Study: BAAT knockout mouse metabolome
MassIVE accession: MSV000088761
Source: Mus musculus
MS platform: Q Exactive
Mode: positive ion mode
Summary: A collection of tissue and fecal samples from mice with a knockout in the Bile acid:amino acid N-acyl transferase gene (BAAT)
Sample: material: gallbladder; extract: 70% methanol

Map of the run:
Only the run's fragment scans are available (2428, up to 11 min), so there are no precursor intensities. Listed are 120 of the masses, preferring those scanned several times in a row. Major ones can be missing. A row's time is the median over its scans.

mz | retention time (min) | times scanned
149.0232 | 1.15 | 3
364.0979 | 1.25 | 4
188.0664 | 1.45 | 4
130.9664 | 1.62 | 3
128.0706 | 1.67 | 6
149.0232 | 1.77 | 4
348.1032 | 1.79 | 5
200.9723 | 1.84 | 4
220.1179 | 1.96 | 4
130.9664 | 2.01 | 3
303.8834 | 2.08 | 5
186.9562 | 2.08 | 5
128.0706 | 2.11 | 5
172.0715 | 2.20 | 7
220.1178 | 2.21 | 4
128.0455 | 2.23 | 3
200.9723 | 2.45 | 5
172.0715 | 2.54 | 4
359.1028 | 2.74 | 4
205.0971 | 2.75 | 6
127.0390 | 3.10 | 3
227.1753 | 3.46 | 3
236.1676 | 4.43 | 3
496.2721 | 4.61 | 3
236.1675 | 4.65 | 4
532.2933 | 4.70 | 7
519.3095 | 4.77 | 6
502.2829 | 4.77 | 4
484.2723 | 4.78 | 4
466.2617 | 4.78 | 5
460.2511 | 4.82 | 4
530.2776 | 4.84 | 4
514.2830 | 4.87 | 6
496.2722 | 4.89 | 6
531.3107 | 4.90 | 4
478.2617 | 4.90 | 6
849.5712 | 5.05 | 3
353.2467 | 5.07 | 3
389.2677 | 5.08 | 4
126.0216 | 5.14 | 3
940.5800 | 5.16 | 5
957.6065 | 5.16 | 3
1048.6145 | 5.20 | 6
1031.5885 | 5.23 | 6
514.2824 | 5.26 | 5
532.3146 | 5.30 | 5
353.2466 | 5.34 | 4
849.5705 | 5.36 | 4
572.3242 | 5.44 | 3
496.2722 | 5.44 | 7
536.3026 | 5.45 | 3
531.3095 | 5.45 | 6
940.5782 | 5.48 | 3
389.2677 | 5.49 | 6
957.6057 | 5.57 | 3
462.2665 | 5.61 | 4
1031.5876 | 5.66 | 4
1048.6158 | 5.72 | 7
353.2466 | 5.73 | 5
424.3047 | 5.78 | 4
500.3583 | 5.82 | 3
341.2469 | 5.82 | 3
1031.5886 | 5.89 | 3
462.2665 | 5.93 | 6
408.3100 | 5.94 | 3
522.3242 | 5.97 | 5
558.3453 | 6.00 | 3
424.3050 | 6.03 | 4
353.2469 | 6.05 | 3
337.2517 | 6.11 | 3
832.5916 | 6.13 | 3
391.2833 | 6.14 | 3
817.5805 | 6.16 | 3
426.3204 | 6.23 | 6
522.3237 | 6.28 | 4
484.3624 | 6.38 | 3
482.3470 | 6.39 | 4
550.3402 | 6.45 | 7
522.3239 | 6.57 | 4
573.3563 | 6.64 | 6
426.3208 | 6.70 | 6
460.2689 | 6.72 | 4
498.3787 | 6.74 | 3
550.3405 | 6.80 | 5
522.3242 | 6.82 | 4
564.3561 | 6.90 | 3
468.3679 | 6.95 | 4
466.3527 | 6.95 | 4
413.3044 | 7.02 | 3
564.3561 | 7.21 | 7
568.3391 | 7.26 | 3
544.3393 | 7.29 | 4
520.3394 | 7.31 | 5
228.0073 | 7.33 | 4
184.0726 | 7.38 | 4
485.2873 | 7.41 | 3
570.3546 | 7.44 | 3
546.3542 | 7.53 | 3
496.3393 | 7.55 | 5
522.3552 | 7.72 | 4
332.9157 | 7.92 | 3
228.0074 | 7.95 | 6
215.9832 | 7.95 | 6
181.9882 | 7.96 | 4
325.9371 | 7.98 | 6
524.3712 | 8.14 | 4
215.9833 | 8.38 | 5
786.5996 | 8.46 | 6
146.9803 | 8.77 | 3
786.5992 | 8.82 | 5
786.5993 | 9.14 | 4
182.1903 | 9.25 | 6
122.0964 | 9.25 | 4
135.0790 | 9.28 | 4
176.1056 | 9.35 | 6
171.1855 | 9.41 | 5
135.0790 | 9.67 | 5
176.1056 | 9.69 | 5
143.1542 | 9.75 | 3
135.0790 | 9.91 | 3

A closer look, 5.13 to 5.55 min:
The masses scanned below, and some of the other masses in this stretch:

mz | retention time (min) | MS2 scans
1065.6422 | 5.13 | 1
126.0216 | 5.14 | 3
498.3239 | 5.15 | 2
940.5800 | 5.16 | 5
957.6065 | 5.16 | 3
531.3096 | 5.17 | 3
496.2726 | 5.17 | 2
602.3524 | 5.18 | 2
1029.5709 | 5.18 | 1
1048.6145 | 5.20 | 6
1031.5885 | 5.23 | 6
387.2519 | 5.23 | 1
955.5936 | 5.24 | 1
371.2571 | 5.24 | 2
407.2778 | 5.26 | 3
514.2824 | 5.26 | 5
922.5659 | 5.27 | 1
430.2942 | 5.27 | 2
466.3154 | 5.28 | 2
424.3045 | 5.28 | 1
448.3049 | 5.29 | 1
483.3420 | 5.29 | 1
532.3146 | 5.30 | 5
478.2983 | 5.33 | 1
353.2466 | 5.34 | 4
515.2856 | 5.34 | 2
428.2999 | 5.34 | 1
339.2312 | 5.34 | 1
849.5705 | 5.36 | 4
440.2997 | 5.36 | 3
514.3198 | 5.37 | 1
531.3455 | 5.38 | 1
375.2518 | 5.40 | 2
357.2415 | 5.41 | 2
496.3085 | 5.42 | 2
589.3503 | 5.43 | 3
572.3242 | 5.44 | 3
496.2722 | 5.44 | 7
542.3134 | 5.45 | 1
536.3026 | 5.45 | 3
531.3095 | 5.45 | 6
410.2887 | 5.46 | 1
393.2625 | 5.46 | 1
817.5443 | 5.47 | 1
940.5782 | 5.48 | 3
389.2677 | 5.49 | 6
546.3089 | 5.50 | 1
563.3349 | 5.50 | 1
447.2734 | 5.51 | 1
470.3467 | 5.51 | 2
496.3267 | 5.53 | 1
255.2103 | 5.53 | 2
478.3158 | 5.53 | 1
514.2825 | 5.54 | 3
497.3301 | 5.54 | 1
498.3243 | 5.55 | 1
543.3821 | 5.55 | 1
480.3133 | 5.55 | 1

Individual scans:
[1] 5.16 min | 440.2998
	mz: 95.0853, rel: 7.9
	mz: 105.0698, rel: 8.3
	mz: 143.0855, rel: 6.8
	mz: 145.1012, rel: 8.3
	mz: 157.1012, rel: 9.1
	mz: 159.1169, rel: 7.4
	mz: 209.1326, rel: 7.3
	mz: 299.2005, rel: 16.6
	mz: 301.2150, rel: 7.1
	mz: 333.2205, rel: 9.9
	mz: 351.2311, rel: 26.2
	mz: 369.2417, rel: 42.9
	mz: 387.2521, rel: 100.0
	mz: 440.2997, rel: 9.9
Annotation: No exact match. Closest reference: 3-Dehydrocholic acid, CC(CCC(=O)O)C1CCC2C3C(O)CC4CC(=O)CCC4(C)C3CC(O)C12C ([M+NH4]+ 424.3057), shifted by +15.9949 (+O). So [M+NH4]+ of C24H38O6. The link is tentative.
Peak assignments:
  95.0853: C7H11+
  105.0698: C8H9+
  143.0855: C11H11+
  145.1012: C11H13+
  157.1012: C12H13+
  159.1169: C12H15+
  351.2311: C24H31O2+
  369.2417: C24H33O3+
  387.2521: C24H35O4+ (loss of 2 H2O + NH3)
  440.2997: precursor

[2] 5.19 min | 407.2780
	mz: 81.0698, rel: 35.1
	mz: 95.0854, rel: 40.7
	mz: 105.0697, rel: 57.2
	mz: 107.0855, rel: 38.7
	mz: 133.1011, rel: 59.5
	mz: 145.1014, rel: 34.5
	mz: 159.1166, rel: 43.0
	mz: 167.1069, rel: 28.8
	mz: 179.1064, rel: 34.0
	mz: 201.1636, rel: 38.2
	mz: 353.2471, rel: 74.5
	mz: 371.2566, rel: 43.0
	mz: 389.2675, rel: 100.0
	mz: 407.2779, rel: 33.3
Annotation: Level 3: related to the [M+H-H2O]+ ion of Deoxycholic acid, CC(CCC(=O)O)C1CCC2C3CCC4CC(O)CCC4(C)C3CC(O)C12C, with +O2 (+31.9898 Da). Ion formula C24H39O5+. Likely change: two more oxygens. The link is tentative.
Peak assignments:
  81.0698: C6H9+
  95.0854: C7H11+
  105.0697: C8H9+
  107.0855: C8H11+
  133.1011: C10H13+
  145.1014: C11H13+
  159.1166: C12H15+
  167.1069: C10H15O2+
  179.1064: C11H15O2+
  201.1636: C15H21+
  353.2471: C24H33O2+ (loss of 3 H2O)
  371.2566: C24H35O3+ (loss of 2 H2O)
  389.2675: C24H37O4+ (loss of H2O)
  407.2779: precursor

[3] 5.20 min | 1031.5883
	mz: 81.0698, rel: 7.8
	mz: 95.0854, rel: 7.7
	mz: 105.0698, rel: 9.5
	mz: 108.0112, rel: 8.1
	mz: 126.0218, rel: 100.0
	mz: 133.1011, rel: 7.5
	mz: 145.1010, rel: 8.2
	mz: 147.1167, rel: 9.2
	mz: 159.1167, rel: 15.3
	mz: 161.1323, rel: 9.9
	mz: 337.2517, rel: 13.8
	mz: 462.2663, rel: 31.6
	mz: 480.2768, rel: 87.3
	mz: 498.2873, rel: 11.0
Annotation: Composition C52H91N2O14S2+; not identified further. Likely class: Steroids and steroid derivatives.
Peak assignments:
  81.0698: C6H9+
  95.0854: C7H11+
  105.0698: C8H9+
  108.0112: C2H6NO2S+
  126.0218: C2H8NO3S+
  133.1011: C10H13+
  145.1010: C11H13+
  147.1167: C11H15+
  159.1167: C12H15+
  161.1323: C12H17+
  462.2663: C26H40NO4S+

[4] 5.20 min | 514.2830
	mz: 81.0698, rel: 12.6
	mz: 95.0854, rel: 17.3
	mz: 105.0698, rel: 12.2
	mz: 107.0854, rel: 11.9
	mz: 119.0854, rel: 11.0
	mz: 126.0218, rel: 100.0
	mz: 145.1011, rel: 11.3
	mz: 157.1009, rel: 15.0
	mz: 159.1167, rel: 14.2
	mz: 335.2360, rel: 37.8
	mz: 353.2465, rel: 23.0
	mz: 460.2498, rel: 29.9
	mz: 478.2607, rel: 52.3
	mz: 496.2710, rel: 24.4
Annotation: Composition C26H44NO7S+; not identified further. Likely class: Steroids and steroid derivatives.
Peak assignments:
  81.0698: C6H9+
  95.0854: C7H11+
  105.0698: C8H9+
  107.0854: C8H11+
  119.0854: C9H11+
  126.0218: C2H8NO3S+
  145.1011: C11H13+
  157.1009: C12H13+
  159.1167: C12H15+
  335.2360: C24H31O+
  353.2465: C24H33O2+
  460.2498: C26H38NO4S+ (loss of 3 H2O)
  478.2607: C26H40NO5S+ (loss of 2 H2O)
  496.2710: C26H42NO6S+ (loss of H2O)

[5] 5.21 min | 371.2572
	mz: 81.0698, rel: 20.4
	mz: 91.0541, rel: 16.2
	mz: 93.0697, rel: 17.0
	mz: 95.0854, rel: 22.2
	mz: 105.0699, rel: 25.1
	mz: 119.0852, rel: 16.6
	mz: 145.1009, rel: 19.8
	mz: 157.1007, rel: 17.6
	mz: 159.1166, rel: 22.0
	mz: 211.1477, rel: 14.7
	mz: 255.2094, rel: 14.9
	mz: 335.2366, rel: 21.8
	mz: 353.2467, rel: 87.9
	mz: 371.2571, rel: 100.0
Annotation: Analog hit: 9-acetyl-17-hydroxy-10,14-dimethyl-20-oxahexacyclo[11.9.0.0<2,10>.0<4,9>.0<14, 19>.0<19,21>]docosane | CC(=O)C12CCCCC1CC1C3CC4OC45CC(O)CCC5(C)C3CCC12C | [M+H-H2O]+ | delta +1.9793 | +O -CH2. Ion formula C24H35O3+. The formula is firmer than the structure.
Peak assignments:
  81.0698: C6H9+
  91.0541: C7H7+
  93.0697: C7H9+
  95.0854: C7H11+
  105.0699: C8H9+
  119.0852: C9H11+
  145.1009: C11H13+
  157.1007: C12H13+
  159.1166: C12H15+
  211.1477: C16H19+ (loss of C8H16O3)
  335.2366: C24H31O+ (loss of 2 H2O)
  353.2467: C24H33O2+ (loss of H2O)
  371.2571: precursor

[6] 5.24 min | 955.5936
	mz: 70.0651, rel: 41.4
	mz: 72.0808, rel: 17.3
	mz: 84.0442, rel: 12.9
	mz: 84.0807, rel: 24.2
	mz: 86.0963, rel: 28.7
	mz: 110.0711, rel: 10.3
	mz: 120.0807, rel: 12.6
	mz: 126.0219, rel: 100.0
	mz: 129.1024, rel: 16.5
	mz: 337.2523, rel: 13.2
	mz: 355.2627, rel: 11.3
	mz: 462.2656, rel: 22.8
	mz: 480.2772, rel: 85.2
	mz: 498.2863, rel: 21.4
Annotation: Tentative composition C54H87N2O8S2+. Another ion of the same compound would help confirm this.
Peak assignments:
  70.0651: C4H8N+
  72.0808: C4H10N+
  84.0442: C4H6NO+
  84.0807: C5H10N+
  86.0963: C5H12N+
  120.0807: C8H10N+
  126.0219: C2H8NO3S+
  129.1024: C6H13N2O+
  355.2627: C24H35O2+
  480.2772: C26H42NO5S+

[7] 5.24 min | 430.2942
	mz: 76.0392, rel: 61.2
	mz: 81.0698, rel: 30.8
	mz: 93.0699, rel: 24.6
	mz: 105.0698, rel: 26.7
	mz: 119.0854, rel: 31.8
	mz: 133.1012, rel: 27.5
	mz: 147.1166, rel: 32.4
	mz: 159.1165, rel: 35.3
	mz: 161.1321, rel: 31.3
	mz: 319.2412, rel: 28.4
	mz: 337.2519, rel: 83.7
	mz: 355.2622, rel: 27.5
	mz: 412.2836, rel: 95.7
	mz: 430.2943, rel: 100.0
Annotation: Composition C26H40NO4+; not identified further. Likely class: Steroids and steroid derivatives.
Peak assignments:
  76.0392: C2H6NO2+
  81.0698: C6H9+
  93.0699: C7H9+
  105.0698: C8H9+
  119.0854: C9H11+
  133.1012: C10H13+
  147.1166: C11H15+
  159.1165: C12H15+
  161.1321: C12H17+
  319.2412: C24H31+
  337.2519: C24H33O+ (loss of C2H7NO3)
  355.2622: C24H35O2+ (loss of C2H5NO2)
  412.2836: C26H38NO3+ (loss of H2O)
  430.2943: precursor

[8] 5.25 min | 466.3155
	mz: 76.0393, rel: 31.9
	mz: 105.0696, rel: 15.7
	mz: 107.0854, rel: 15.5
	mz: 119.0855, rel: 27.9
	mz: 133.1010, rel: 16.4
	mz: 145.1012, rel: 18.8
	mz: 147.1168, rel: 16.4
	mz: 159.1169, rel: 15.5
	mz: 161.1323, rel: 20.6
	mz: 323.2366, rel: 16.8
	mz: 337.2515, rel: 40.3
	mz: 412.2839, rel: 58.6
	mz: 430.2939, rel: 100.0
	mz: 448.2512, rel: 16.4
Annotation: C26H43NO6, [M+H]+: glycocholic acid or an isomer (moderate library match). CC(CCC(O)=NCC(=O)O)C1CCC2C3C(O)CC4CC(O)CCC4(C)C3CC(O)C12C Alternative with the same formula: glycohyocholic acid (CC(CCC(=O)NCC(=O)O)C1CCC2C3C(O)C(O)C4CC(O)CCC4(C)C3CCC12C). (Steroids and steroid derivatives).
Peak assignments:
  76.0393: C2H6NO2+
  105.0696: C8H9+
  107.0854: C8H11+
  119.0855: C9H11+
  133.1010: C10H13+
  145.1012: C11H13+
  147.1168: C11H15+
  159.1169: C12H15+
  161.1323: C12H17+
  337.2515: C24H33O+
  412.2839: C26H38NO3+ (loss of 3 H2O)
  430.2939: C26H40NO4+ (loss of 2 H2O)

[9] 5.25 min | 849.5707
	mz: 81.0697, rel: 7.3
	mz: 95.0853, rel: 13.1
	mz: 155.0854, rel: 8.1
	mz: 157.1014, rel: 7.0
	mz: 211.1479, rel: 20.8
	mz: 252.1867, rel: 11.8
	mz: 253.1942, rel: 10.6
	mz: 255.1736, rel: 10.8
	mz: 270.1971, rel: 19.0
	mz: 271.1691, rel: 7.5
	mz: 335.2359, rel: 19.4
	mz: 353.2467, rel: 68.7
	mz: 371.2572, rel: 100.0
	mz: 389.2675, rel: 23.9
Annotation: Composition C48H81O12+; not identified further. Likely class: Steroids and steroid derivatives.
Peak assignments:
  81.0697: C6H9+
  95.0853: C7H11+
  155.0854: C12H11+
  157.1014: C12H13+
  211.1479: C16H19+
  252.1867: C19H24+•
  253.1942: C19H25+
  255.1736: C18H23O+
  270.1971: C19H26O+•
  271.1691: C18H23O2+
  335.2359: C24H31O+
  353.2467: C24H33O2+
  371.2572: C24H35O3+
  389.2675: C24H37O4+

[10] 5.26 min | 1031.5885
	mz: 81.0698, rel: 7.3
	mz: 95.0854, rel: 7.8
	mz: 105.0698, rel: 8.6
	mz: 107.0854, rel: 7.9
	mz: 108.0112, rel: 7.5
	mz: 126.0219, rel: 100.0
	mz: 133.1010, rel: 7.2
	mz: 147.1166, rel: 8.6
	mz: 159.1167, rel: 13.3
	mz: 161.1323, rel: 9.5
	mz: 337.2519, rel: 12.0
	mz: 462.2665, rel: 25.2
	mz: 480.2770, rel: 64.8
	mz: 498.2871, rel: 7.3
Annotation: Composition C52H91N2O14S2+; not identified further. Likely class: Steroids and steroid derivatives.
Peak assignments:
  81.0698: C6H9+
  95.0854: C7H11+
  105.0698: C8H9+
  107.0854: C8H11+
  108.0112: C2H6NO2S+
  126.0219: C2H8NO3S+
  133.1010: C10H13+
  147.1166: C11H15+
  159.1167: C12H15+
  161.1323: C12H17+
  462.2665: C26H40NO4S+

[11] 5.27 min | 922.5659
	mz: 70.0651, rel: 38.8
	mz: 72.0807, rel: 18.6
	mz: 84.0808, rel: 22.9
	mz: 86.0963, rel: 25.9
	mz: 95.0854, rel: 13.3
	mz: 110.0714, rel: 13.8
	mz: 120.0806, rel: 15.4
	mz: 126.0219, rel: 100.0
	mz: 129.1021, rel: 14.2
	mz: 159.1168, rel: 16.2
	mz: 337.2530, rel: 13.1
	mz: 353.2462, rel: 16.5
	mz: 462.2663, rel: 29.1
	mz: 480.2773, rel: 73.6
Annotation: Small ions: 159.1168 C12H15+, 129.1021 C6H13N2O+, 120.0806 C8H10N+, 95.0854 C7H11+, 86.0963 C5H12N+, 84.0808 C5H10N+, 72.0807 C4H10N+, 70.0651 C4H8N+. Often a marker: 120.0806 (phenylalanine immonium), 86.0963 (leucine or isoleucine immonium), 84.0808 (lysine or pipecolate immonium); isomers are possible. No formula scored well. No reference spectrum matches.

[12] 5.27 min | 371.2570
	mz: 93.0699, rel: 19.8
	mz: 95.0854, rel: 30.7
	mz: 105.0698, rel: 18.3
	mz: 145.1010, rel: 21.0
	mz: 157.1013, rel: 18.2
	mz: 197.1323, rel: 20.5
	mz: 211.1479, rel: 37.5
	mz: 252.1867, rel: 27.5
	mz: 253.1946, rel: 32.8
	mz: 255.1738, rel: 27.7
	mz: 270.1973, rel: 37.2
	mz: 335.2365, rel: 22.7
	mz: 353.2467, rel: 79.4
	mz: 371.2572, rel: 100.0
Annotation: Composition C24H35O3+; not identified further. Likely class: Steroids and steroid derivatives. Possibly formed in the source.
Peak assignments:
  93.0699: C7H9+
  95.0854: C7H11+
  105.0698: C8H9+
  145.1010: C11H13+
  157.1013: C12H13+
  197.1323: C15H17+ (loss of C9H18O3)
  211.1479: C16H19+ (loss of C8H16O3)
  252.1867: C19H24+•
  253.1946: C19H25+ (loss of C5H10O3)
  255.1738: C18H23O+ (loss of C6H12O2)
  270.1973: C19H26O+•
  335.2365: C24H31O+ (loss of 2 H2O)
  353.2467: C24H33O2+ (loss of H2O)
  371.2572: precursor

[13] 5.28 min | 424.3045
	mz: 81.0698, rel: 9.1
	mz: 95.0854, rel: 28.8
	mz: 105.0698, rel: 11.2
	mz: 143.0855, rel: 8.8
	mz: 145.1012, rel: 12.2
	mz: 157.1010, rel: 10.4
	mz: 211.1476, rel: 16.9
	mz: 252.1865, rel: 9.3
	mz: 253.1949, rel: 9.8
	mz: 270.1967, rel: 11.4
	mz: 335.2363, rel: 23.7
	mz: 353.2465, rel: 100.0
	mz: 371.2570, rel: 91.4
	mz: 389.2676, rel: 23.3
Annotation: Tentative: 3-Dehydrocholic acid (C24H38O5, [M+NH4]+), CC(CCC(=O)O)C1CCC2C3C(O)CC4CC(=O)CCC4(C)C3CC(O)C12C, or a close isomer. Compound class: Lipids and lipid-like molecules / Steroids and steroid derivatives.
Peak assignments:
  81.0698: C6H9+
  95.0854: C7H11+
  105.0698: C8H9+
  143.0855: C11H11+
  145.1012: C11H13+
  157.1010: C12H13+
  211.1476: C16H19+
  335.2363: C24H31O+
  353.2465: C24H33O2+
  371.2570: C24H35O3+ (loss of 2 H2O + NH3)

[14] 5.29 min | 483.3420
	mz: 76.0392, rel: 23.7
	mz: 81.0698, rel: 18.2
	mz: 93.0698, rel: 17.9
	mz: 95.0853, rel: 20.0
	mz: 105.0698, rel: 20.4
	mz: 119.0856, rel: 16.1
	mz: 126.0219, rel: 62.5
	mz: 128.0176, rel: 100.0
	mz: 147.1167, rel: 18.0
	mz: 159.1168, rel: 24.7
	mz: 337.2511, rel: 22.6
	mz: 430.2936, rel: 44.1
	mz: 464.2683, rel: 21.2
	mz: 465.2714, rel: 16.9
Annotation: Elutes with scan 8, and together they fit one molecule, C26H43NO6, as [M+H]+ there and [M+NH4]+ here. The ion is then C26H47N2O6+.
Peak assignments:
  76.0392: C2H6NO2+
  81.0698: C6H9+
  93.0698: C7H9+
  95.0853: C7H11+
  105.0698: C8H9+
  119.0856: C9H11+
  147.1167: C11H15+
  159.1168: C12H15+
  337.2511: C24H33O+
  430.2936: C26H40NO4+ (loss of 2 H2O + NH3)

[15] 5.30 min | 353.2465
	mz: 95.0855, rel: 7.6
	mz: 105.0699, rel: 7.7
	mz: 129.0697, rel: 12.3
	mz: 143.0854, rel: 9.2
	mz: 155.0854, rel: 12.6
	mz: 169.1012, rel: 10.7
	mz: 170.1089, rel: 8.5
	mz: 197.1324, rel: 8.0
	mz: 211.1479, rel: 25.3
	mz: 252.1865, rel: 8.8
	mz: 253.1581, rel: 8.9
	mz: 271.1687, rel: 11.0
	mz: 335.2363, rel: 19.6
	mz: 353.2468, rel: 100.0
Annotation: Composition C24H33O2+; not identified further. Likely class: Steroids and steroid derivatives. Possibly formed in the source.
Peak assignments:
  95.0855: C7H11+
  105.0699: C8H9+
  129.0697: C10H9+
  143.0854: C11H11+
  155.0854: C12H11+ (loss of C12H22O2)
  169.1012: C13H13+ (loss of C11H20O2)
  170.1089: C13H14+•
  197.1324: C15H17+ (loss of C9H16O2)
  211.1479: C16H19+ (loss of C8H14O2)
  252.1865: C19H24+•
  253.1581: C18H21O+ (loss of C6H12O)
  271.1687: C18H23O2+ (loss of C6H10)
  335.2363: C24H31O+ (loss of H2O)
  353.2468: precursor

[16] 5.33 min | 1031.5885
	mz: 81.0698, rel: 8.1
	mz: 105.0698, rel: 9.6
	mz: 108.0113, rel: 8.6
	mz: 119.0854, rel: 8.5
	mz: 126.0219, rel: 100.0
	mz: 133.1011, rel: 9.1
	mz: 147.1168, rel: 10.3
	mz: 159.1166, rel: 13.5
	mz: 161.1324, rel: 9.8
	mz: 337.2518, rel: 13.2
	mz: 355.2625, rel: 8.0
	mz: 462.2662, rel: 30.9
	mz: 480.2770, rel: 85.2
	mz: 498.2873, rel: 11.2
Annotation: Composition C52H91N2O14S2+; not identified further. Likely class: Steroids and steroid derivatives.
Peak assignments:
  81.0698: C6H9+
  105.0698: C8H9+
  108.0113: C2H6NO2S+
  119.0854: C9H11+
  126.0219: C2H8NO3S+
  133.1011: C10H13+
  147.1168: C11H15+
  159.1166: C12H15+
  161.1324: C12H17+
  355.2625: C24H35O2+
  462.2662: C26H40NO4S+

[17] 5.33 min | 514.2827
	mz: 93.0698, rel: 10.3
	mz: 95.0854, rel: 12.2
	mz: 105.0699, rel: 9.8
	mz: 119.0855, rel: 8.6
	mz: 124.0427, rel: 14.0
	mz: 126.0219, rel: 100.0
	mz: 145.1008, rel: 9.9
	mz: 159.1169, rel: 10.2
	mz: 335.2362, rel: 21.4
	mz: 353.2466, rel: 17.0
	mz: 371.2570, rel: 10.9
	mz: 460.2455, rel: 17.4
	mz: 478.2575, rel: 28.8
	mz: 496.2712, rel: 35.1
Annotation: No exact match. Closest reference: taurohyocholic acid, CC(CCC(=O)NCCS(=O)(=O)O)C1CCC2C3C(O)C(O)C4CC(O)CCC4(C)C3CCC12C ([M+H-H2O]+ 498.2884), shifted by +15.9949 (+O). Ion formula C26H44NO7S+. Likely change: an extra oxygen (hydroxylated or oxidized form). The link is tentative.
Peak assignments:
  95.0854: C7H11+
  105.0699: C8H9+
  119.0855: C9H11+
  126.0219: C2H8NO3S+
  145.1008: C11H13+
  159.1169: C12H15+
  335.2362: C24H31O+
  353.2466: C24H33O2+
  371.2570: C24H35O3+
  496.2712: C26H42NO6S+ (loss of H2O)

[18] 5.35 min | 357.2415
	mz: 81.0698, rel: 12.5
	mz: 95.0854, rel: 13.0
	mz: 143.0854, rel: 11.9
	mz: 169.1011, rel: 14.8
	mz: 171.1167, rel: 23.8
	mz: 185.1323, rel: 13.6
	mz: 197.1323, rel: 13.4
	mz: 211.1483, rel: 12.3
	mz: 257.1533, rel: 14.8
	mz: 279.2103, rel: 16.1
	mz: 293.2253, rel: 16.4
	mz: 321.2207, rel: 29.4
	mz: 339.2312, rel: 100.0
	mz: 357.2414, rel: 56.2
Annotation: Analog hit: Gitoxigenin | CC12CCC(O)CC1CCC1C2CCC2(C)C(C3=CC(=O)OC3)C(O)CC12O | [M+H-H2O]+ | delta -15.9949 | -O. Ion formula C23H33O3+. The scaffold is a hypothesis.
Peak assignments:
  81.0698: C6H9+
  95.0854: C7H11+
  143.0854: C11H11+
  169.1011: C13H13+ (loss of C10H20O3)
  171.1167: C13H15+ (loss of C10H18O3)
  185.1323: C14H17+ (loss of C9H16O3)
  197.1323: C15H17+ (loss of C8H16O3)
  211.1483: C16H19+ (loss of C7H14O3)
  293.2253: C22H29+ (loss of CH2O2 + H2O)
  321.2207: C23H29O+ (loss of 2 H2O)
  339.2312: C23H31O2+ (loss of H2O)
  357.2414: precursor

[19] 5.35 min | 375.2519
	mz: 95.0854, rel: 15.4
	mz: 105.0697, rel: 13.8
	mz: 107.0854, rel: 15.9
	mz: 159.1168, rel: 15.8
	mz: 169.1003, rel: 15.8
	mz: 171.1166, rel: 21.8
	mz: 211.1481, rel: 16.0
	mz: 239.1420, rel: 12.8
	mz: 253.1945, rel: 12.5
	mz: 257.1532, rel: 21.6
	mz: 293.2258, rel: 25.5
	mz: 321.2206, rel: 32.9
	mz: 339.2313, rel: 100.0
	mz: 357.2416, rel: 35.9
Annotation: Composition C23H35O4+; not identified further. Likely class: Steroids and steroid derivatives.
Peak assignments:
  95.0854: C7H11+
  105.0697: C8H9+
  107.0854: C8H11+
  159.1168: C12H15+
  169.1003: C13H13+
  171.1166: C13H15+
  211.1481: C16H19+ (loss of C7H16O4)
  253.1945: C19H25+ (loss of C4H10O4)
  257.1532: C17H21O2+ (loss of C6H14O2)
  293.2258: C22H29+
  321.2206: C23H29O+ (loss of 3 H2O)
  339.2313: C23H31O2+ (loss of 2 H2O)
  357.2416: C23H33O3+ (loss of H2O)

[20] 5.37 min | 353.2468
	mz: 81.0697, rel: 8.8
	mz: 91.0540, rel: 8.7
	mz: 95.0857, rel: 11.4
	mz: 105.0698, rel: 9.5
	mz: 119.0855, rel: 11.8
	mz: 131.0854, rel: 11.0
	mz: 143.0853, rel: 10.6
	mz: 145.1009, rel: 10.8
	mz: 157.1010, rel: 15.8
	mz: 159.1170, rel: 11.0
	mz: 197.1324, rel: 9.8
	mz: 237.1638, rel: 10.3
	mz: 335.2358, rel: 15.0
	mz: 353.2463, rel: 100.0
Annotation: Composition C24H33O2+; not identified further. Possibly formed in the source.
Peak assignments:
  81.0697: C6H9+
  91.0540: C7H7+
  95.0857: C7H11+
  105.0698: C8H9+
  119.0855: C9H11+
  131.0854: C10H11+
  143.0853: C11H11+
  145.1009: C11H13+
  157.1010: C12H13+ (loss of C12H20O2)
  159.1170: C12H15+ (loss of C12H18O2)
  197.1324: C15H17+ (loss of C9H16O2)
  237.1638: C18H21+ (loss of C6H12O2)
  335.2358: C24H31O+ (loss of H2O)
  353.2463: precursor

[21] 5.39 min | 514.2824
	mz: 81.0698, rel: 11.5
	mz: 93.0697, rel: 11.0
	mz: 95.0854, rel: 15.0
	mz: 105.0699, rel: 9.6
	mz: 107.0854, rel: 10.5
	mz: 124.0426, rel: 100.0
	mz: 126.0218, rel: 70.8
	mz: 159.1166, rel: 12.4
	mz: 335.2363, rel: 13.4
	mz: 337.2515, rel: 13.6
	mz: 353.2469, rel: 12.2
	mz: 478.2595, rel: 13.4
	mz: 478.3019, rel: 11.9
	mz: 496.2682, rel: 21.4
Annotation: Composition C26H44NO7S+; not identified further. Likely class: Steroids and steroid derivatives.
Peak assignments:
  81.0698: C6H9+
  93.0697: C7H9+
  95.0854: C7H11+
  105.0699: C8H9+
  107.0854: C8H11+
  124.0426: C3H10NO2S+
  126.0218: C2H8NO3S+
  159.1166: C12H15+
  335.2363: C24H31O+
  337.2515: C24H33O+
  353.2469: C24H33O2+
Chance of each structure for C26H43NO7S [M+H]+:
  CC(CCC(=O)NCCS(=O)(=O)O)C1CCC2C3C(O)C(=O)C4CC(O)CCC4(C)C3CCC12C (in silico), p=5%
  CC(CCC(=O)NCCS(=O)(=O)O)C1CCC2C3C(O)CC4CC(=O)CCC4(C)C3CC(O)C12C, p=5%
  none of these, p=90%

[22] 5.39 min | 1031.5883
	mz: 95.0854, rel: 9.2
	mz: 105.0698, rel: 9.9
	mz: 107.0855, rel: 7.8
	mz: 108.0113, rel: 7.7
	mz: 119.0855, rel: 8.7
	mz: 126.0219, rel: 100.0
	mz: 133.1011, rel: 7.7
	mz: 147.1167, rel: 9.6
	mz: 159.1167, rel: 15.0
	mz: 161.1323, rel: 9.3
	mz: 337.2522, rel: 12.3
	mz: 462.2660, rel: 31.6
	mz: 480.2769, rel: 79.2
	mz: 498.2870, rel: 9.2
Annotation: Composition C52H91N2O14S2+; not identified further. Likely class: Steroids and steroid derivatives.
Peak assignments:
  95.0854: C7H11+
  105.0698: C8H9+
  107.0855: C8H11+
  108.0113: C2H6NO2S+
  119.0855: C9H11+
  126.0219: C2H8NO3S+
  133.1011: C10H13+
  147.1167: C11H15+
  159.1167: C12H15+
  161.1323: C12H17+
  462.2660: C26H40NO4S+

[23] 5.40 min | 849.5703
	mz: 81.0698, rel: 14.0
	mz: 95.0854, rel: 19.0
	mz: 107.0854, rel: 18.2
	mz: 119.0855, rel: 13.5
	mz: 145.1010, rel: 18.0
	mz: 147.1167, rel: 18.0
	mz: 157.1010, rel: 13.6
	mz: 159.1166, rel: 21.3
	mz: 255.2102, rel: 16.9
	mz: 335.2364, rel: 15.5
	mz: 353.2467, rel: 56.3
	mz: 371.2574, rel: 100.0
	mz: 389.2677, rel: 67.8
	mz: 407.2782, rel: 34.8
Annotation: Composition C48H81O12+; not identified further. Likely class: Steroids and steroid derivatives.
Peak assignments:
  81.0698: C6H9+
  95.0854: C7H11+
  107.0854: C8H11+
  119.0855: C9H11+
  145.1010: C11H13+
  147.1167: C11H15+
  157.1010: C12H13+
  159.1166: C12H15+
  255.2102: C19H27+
  335.2364: C24H31O+
  353.2467: C24H33O2+
  371.2574: C24H35O3+
  389.2677: C24H37O4+
  407.2782: C24H39O5+

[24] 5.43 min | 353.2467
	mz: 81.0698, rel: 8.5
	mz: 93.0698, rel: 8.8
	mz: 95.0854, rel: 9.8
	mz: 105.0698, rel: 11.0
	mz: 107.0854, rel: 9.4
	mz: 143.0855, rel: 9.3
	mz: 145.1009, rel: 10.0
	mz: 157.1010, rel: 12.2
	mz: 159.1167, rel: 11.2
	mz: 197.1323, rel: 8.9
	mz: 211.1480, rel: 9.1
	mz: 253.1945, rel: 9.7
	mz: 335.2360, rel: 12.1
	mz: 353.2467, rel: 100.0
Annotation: Composition C24H33O2+; not identified further. Likely class: Steroids and steroid derivatives.
Peak assignments:
  81.0698: C6H9+
  93.0698: C7H9+
  95.0854: C7H11+
  105.0698: C8H9+
  107.0854: C8H11+
  143.0855: C11H11+
  145.1009: C11H13+
  157.1010: C12H13+ (loss of C12H20O2)
  159.1167: C12H15+ (loss of C12H18O2)
  197.1323: C15H17+ (loss of C9H16O2)
  211.1480: C16H19+ (loss of C8H14O2)
  253.1945: C19H25+ (loss of C5H8O2)
  335.2360: C24H31O+ (loss of H2O)
  353.2467: precursor

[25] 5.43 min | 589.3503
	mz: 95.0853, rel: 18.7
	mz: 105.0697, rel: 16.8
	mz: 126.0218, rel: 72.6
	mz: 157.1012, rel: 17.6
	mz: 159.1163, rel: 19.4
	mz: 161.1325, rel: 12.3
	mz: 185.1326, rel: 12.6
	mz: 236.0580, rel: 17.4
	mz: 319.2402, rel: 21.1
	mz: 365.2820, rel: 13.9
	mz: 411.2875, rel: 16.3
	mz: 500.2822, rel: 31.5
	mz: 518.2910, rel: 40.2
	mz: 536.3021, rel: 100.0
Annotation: Ion C29H53N2O8S+, likely [M+NH4]+ of C29H49NO8S; structure open. Likely class: Steroids and steroid derivatives.
Peak assignments:
  95.0853: C7H11+
  105.0697: C8H9+
  126.0218: C2H8NO3S+
  157.1012: C12H13+
  159.1163: C12H15+
  161.1325: C12H17+
  185.1326: C14H17+
  236.0580: C8H14NO5S+
  319.2402: C16H35N2O2S+
  500.2822: C29H42NO4S+
  536.3021: C29H46NO6S+ (loss of 2 H2O + NH3)

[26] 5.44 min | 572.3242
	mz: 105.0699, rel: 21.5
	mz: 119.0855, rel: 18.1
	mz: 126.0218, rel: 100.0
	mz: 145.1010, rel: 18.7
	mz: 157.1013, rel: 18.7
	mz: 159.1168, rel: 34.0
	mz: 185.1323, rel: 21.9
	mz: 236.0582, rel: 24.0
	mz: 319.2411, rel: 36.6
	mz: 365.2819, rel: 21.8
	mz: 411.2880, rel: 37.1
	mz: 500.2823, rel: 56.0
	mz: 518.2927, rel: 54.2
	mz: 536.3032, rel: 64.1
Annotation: Elutes with scan 25, and the two masses fit one molecule, C29H49NO8S, as [M+NH4]+ there and [M+H]+ here. That would make the ion C29H50NO8S+.
Peak assignments:
  105.0699: C8H9+
  119.0855: C9H11+
  126.0218: C2H8NO3S+
  145.1010: C11H13+
  157.1013: C12H13+
  159.1168: C12H15+
  185.1323: C14H17+
  236.0582: C8H14NO5S+
  365.2819: C26H37O+
  411.2880: C27H39O3+
  500.2823: C29H42NO4S+
  518.2927: C29H44NO5S+ (loss of 3 H2O)
  536.3032: C29H46NO6S+ (loss of 2 H2O)

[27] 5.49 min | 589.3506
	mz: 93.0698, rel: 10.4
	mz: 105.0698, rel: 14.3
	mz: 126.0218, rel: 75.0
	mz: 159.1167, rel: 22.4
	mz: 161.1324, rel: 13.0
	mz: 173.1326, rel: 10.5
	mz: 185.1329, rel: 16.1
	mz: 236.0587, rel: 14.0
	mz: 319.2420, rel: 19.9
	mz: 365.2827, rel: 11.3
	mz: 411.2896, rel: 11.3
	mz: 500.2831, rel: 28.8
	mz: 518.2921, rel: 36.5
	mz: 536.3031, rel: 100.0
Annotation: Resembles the [M+NH4]+ spectrum of Taurocholic acid (CC(CCC(=O)NCCS(=O)(=O)O)C1CCC2C3C(O)CC4CC(O)CCC4(C)C3CC(O)C12C, m/z 533.3255); the precursor differs by +C3H4O. That gives C29H49NO8S ([M+NH4]+). The scaffold is a hypothesis.
Peak assignments:
  93.0698: C7H9+
  105.0698: C8H9+
  126.0218: C2H8NO3S+
  159.1167: C12H15+
  161.1324: C12H17+
  173.1326: C13H17+
  185.1329: C14H17+
  518.2921: C29H44NO5S+
  536.3031: C29H46NO6S+ (loss of 2 H2O + NH3)

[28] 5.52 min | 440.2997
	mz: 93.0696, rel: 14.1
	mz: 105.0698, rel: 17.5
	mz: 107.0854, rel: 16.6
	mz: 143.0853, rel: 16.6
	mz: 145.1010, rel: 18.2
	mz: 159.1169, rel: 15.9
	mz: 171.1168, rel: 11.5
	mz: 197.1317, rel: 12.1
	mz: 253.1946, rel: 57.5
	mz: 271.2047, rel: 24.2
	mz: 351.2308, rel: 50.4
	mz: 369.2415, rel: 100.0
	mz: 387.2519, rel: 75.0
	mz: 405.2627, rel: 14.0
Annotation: Ion C24H42NO6+, likely [M+NH4]+ of C24H38O6; structure open. Likely class: Steroids and steroid derivatives.
Peak assignments:
  93.0696: C7H9+
  105.0698: C8H9+
  107.0854: C8H11+
  143.0853: C11H11+
  145.1010: C11H13+
  159.1169: C12H15+
  171.1168: C13H15+
  197.1317: C15H17+
  351.2308: C24H31O2+
  369.2415: C24H33O3+
  387.2519: C24H35O4+ (loss of 2 H2O + NH3)
  405.2627: C24H37O5+ (loss of H2O + NH3)
Chance of each structure for C24H38O6 [M+NH4]+:
  CC(C(=O)CC(=O)O)C1CCC2C3C(O)CC4CC(O)CCC4(C)C3CC(O)C12C (in silico), p=17%
  none of these, p=83%

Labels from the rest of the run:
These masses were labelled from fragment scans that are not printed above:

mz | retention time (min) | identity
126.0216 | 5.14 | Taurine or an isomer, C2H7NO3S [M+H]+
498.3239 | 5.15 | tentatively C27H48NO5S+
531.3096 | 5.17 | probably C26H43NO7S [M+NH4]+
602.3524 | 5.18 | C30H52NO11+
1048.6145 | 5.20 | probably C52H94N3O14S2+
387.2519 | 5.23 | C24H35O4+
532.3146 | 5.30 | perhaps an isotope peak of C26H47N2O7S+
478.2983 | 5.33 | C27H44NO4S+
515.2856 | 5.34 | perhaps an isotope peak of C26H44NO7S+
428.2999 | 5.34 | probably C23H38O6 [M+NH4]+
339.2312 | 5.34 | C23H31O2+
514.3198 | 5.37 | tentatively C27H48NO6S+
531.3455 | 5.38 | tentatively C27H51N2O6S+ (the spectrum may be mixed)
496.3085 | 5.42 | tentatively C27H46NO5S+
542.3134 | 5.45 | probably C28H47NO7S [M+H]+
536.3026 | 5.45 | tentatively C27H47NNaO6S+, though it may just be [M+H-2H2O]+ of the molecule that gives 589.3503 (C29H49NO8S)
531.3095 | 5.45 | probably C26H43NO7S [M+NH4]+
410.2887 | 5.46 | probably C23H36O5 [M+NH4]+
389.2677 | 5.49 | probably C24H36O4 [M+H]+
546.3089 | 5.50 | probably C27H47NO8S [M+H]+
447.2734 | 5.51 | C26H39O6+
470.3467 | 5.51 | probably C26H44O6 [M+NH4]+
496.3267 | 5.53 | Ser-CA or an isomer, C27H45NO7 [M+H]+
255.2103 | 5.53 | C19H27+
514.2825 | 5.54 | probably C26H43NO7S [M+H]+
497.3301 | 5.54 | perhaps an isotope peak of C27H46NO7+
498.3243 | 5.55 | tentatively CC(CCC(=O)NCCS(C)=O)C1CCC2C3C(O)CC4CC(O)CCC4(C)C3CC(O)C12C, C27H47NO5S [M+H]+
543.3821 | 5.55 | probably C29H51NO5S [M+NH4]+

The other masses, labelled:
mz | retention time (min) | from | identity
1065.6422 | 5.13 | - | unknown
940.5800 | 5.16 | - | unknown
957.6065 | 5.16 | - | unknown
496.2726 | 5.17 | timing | probably [M+H-H2O]+ of the molecule that gives 531.3096 (C26H43NO7S)
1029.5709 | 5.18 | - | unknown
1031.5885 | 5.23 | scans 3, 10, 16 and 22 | C52H91N2O14S2+
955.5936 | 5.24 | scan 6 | tentatively C54H87N2O8S2+
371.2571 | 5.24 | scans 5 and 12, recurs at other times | C24H35O3+ (perhaps background, or a peak's tail)
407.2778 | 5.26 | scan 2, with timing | probably [M+H]+ of the molecule that gives 424.3045 (tentatively 3-Dehydrocholic acid or an isomer)
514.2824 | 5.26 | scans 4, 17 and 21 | C26H44NO7S+
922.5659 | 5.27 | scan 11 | unknown
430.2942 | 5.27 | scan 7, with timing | probably [M+H-2H2O]+ of the molecule that gives 466.3154 (tentatively glycocholic acid or an isomer)
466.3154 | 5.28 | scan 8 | tentatively glycocholic acid or an isomer, C26H43NO6 [M+H]+
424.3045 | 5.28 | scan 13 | tentatively 3-Dehydrocholic acid or an isomer, C24H38O5 [M+NH4]+
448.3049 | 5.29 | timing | probably [M+H-H2O]+ of the molecule that gives 466.3154 (tentatively glycocholic acid or an isomer)
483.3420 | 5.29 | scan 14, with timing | probably [M+NH4]+ of the molecule that gives 466.3154 (tentatively glycocholic acid or an isomer)
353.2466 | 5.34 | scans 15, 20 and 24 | C24H33O2+
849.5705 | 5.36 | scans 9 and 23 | C48H81O12+
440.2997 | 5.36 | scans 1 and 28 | probably C24H38O6 [M+NH4]+
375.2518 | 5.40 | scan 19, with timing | probably [M+H-H2O]+ of the molecule that gives 410.2887 (C23H36O5)
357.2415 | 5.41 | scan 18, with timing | probably [M+H-2H2O]+ of the molecule that gives 410.2887 (C23H36O5)
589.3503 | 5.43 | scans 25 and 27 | probably C29H49NO8S [M+NH4]+
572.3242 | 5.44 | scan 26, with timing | probably [M+H]+ of the molecule that gives 589.3503 (C29H49NO8S)
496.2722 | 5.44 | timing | probably [M+H-H2O]+ of the molecule that gives 531.3095 (C26H43NO7S)
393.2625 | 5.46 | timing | probably [M+H]+ of the molecule that gives 410.2887 (C23H36O5)
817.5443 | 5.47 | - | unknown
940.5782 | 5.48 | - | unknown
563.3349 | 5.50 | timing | probably [M+NH4]+ of the molecule that gives 546.3089 (C27H47NO8S)
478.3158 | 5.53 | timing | probably [M+H-H2O]+ of the molecule that gives 496.3267 (Ser-CA or an isomer)
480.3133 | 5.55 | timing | probably [M+H-H2O]+ of the molecule that gives 498.3243 (C27H47NO5S)

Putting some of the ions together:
- At 5.17 min, 2 masses probably come from one molecule, C26H43NO7S: 531.3096 [M+NH4]+ and 496.2726 [M+H-H2O]+.
- At 5.28 min, 4 masses probably come from one molecule, tentatively glycocholic acid or an isomer (C26H43NO6): 466.3154 [M+H]+, 483.3420 [M+NH4]+, 448.3049 [M+H-H2O]+ and 430.2942 [M+H-2H2O]+.
- At 5.28 min, 2 masses probably come from one molecule, tentatively 3-Dehydrocholic acid or an isomer (C24H38O5): 424.3045 [M+NH4]+ and 407.2778 [M+H]+.
- At 5.43 min, 2 masses probably come from one molecule, C29H49NO8S: 589.3503 [M+NH4]+ and 572.3242 [M+H]+.
- At 5.45 min, 2 masses probably come from one molecule, C26H43NO7S: 531.3095 [M+NH4]+ and 496.2722 [M+H-H2O]+.
- At 5.46 min, 4 masses probably come from one molecule, C23H36O5: 410.2887 [M+NH4]+, 393.2625 [M+H]+, 375.2518 [M+H-H2O]+ and 357.2415 [M+H-2H2O]+.
- At 5.50 min, 2 masses probably come from one molecule, C27H47NO8S: 546.3089 [M+H]+ and 563.3349 [M+NH4]+.
- At 5.53 min, 2 masses probably come from one molecule, Ser-CA or an isomer (C27H45NO7): 496.3267 [M+H]+ and 478.3158 [M+H-H2O]+.
- At 5.55 min, 2 masses probably come from one molecule, tentatively CC(CCC(=O)NCCS(C)=O)C1CCC2C3C(O)CC4CC(O)CCC4(C)C3CC(O)C12C (C27H47NO5S): 498.3243 [M+H]+ and 480.3133 [M+H-H2O]+.